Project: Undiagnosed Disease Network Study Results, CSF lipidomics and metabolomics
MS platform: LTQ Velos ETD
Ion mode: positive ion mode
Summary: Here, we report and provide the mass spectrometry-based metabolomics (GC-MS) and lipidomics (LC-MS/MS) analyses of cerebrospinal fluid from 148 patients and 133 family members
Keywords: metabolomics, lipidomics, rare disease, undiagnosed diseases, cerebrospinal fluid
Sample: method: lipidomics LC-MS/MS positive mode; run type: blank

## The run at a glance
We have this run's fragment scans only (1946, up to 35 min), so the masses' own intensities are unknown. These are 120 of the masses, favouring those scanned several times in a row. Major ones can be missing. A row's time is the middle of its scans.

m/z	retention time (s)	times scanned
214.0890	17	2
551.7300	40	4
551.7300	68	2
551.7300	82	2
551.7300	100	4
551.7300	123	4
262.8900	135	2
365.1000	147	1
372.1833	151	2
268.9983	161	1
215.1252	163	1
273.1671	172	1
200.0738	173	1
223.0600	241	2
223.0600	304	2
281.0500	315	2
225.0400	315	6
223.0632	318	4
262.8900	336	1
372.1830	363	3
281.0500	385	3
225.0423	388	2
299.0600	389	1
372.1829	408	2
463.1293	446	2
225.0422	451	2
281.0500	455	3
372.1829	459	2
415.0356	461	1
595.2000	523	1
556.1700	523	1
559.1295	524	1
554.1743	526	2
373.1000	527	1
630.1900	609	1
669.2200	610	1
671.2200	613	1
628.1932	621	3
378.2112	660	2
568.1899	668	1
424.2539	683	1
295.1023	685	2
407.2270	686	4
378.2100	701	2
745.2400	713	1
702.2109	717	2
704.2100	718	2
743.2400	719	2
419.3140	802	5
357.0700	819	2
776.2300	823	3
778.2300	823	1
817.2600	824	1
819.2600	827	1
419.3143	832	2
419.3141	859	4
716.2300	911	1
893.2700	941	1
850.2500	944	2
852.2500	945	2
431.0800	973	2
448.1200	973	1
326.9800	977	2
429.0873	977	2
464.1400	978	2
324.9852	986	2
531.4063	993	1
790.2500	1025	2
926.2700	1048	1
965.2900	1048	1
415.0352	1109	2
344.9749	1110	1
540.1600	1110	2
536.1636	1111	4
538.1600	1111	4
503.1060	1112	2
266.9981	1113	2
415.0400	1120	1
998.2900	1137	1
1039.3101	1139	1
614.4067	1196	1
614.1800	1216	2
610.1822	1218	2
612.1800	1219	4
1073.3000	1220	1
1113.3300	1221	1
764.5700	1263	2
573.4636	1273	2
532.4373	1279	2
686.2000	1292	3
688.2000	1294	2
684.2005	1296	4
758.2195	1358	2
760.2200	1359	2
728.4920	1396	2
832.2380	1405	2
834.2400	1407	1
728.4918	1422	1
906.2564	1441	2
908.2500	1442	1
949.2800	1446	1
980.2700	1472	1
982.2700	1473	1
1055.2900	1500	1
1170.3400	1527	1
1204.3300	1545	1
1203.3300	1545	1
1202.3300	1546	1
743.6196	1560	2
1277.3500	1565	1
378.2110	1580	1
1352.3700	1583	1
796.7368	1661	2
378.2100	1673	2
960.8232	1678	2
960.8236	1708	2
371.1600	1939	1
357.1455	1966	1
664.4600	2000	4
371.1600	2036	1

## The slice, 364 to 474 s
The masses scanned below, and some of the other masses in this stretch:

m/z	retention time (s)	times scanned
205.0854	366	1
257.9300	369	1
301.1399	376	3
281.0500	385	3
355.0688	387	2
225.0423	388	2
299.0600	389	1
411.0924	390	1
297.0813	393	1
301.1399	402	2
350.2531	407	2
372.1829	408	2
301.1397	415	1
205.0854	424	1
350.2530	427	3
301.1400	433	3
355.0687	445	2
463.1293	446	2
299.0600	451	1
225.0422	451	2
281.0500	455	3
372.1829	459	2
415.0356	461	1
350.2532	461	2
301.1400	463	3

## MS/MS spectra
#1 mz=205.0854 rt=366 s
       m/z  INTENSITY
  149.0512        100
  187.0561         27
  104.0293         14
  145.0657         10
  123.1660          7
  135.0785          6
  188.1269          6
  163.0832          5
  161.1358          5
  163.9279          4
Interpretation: Tentative composition C12H13O3+. This scan alone may not settle the call. Some main peaks are unassigned, so the spectrum may be mixed.

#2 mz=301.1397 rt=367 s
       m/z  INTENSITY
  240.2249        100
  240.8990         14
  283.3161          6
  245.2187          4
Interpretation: The ion is C16H22NaO4+. This ion alone may not settle the call.

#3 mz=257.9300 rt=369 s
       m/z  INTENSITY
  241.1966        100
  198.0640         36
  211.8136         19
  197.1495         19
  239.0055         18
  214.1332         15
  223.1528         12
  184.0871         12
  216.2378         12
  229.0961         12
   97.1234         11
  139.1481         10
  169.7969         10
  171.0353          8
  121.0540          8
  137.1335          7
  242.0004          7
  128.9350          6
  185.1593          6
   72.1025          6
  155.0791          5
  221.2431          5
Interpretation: No annotation.

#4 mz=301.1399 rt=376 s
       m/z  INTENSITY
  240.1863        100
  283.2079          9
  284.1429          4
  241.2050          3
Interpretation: The ion is C16H22NaO4+. This ion alone may not settle the call.

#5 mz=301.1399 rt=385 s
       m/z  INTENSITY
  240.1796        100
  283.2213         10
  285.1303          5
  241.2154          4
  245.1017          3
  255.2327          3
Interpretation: The ion is C16H22NaO4+. This ion alone may not settle the call.

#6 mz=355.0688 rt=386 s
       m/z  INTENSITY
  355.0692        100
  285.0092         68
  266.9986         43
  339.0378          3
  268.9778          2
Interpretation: Likely siloxane background ion. Estimated probability 0.95.

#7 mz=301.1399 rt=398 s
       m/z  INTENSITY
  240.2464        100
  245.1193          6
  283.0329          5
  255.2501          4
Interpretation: Tentative composition C16H22NaO4+. This ion alone may not settle the call.

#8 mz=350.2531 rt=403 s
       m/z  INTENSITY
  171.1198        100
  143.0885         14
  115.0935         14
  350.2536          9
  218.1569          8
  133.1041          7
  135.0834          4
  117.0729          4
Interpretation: Candidate ion formulas, none certain: C21H36NOS+, score 0.59. Top candidate: [M+H]+ of C21H35NOS. If C21H36NOS+: fragments: 218.1569 C11H24NOS+, 171.1198 C10H19S+, 143.0885 C8H15S+, 135.0834 C6H15OS+, 133.1041 C7H17S+.

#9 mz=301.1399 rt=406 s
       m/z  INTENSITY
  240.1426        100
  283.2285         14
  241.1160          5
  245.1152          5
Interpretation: The ion is C16H22NaO4+. This ion alone may not settle the call.

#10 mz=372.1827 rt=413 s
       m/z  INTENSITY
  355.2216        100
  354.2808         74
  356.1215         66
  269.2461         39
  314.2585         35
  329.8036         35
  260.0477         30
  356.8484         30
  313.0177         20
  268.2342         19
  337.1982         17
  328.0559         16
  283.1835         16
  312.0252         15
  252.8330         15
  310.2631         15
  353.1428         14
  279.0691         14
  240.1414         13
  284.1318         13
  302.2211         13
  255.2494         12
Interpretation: Mass differences fit C5H8O4 to 240.1414.

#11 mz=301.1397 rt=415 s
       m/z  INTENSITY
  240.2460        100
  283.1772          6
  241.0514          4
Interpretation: The ion is C16H22NaO4+. This ion alone may not settle the call.

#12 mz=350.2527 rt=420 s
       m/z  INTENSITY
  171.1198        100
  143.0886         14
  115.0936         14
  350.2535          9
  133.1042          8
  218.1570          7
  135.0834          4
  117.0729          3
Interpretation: Candidate ion formulas, none certain: C21H36NOS+, score 0.77. Top candidate: [M+H]+ of C21H35NOS. If C21H36NOS+: peaks explained: 218.1570 C11H24NOS+, 171.1198 C10H19S+, 143.0886 C8H15S+, 133.1042 C7H17S+.

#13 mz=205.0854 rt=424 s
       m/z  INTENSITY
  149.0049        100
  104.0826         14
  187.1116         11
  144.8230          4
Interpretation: Tentative composition C12H13O3+. This scan alone may not settle the call. Some main peaks are unassigned, so the spectrum may be mixed.

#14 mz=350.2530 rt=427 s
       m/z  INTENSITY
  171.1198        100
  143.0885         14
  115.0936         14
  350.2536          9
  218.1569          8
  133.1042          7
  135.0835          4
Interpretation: Candidate ion formulas, none certain: C21H36NOS+, score 0.59. Top candidate: [M+H]+ of C21H35NOS. If C21H36NOS+: fragments: 218.1569 C11H24NOS+, 171.1198 C10H19S+, 143.0885 C8H15S+, 135.0835 C6H15OS+, 133.1042 C7H17S+.

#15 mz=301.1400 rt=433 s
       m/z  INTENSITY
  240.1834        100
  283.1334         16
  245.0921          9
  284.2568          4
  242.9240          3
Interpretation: Tentative composition C16H22NaO4+. This ion alone may not settle the call.

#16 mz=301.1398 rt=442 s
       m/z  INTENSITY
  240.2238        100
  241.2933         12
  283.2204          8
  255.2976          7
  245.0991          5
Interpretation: Tentative composition C16H22NaO4+. This ion alone may not settle the call.

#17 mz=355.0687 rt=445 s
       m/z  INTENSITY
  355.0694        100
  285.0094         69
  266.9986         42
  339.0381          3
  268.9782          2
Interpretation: Likely siloxane background ion. Estimated probability 0.95.

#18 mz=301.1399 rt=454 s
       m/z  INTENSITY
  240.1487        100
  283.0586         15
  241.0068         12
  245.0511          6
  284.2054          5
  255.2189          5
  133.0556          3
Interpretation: C16H22NaO4+; most likely C16H22O4 as [M+Na]+. No structure assigned. Estimated probability 0.88. Likely class: Benzene and substituted derivatives. This ion alone may not settle the call.

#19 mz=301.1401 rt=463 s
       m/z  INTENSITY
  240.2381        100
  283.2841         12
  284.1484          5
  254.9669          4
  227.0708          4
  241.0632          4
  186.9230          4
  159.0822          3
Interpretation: Tentative composition C16H22NaO4+. This ion alone may not settle the call.

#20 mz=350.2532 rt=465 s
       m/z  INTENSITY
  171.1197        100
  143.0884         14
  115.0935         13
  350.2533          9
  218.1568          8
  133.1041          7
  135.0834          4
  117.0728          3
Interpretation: Candidate ion formulas, none certain: C21H36NOS+, score 0.16.

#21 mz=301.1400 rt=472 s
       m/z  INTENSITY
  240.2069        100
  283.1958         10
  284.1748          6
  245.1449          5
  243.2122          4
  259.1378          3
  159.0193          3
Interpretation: Tentative composition C16H22NaO4+. This ion alone may not settle the call.

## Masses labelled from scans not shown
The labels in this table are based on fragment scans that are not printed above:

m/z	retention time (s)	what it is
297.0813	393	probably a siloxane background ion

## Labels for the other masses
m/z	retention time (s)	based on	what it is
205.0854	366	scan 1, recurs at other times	tentatively C12H13O3+ (the spectrum may be mixed) (perhaps background, or a peak's tail)
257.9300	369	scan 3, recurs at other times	no label (perhaps background, or a peak's tail)
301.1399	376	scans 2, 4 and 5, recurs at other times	probably C16H22NaO4+ (perhaps background, or a peak's tail)
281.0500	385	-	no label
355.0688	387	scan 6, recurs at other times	probably a siloxane background ion (perhaps background, or a peak's tail)
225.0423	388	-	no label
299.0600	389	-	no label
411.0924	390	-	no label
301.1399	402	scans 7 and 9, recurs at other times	tentatively C16H22NaO4+ (perhaps background, or a peak's tail)
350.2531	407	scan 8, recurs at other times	no label (perhaps background, or a peak's tail)
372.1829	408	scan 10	no label
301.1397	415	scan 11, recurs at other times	probably C16H22NaO4+ (perhaps background, or a peak's tail)
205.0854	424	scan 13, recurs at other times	tentatively C12H13O3+ (the spectrum may be mixed) (perhaps background, or a peak's tail)
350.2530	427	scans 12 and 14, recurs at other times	no label (perhaps background, or a peak's tail)
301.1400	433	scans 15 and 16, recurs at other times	tentatively C16H22NaO4+ (perhaps background, or a peak's tail)
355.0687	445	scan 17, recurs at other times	probably a siloxane background ion (perhaps background, or a peak's tail)
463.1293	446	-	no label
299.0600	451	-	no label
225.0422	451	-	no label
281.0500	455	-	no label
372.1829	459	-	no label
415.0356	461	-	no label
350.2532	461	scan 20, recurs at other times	no label (perhaps background, or a peak's tail)
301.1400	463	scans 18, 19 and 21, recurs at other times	probably C16H22O4 [M+Na]+ (perhaps background, or a peak's tail)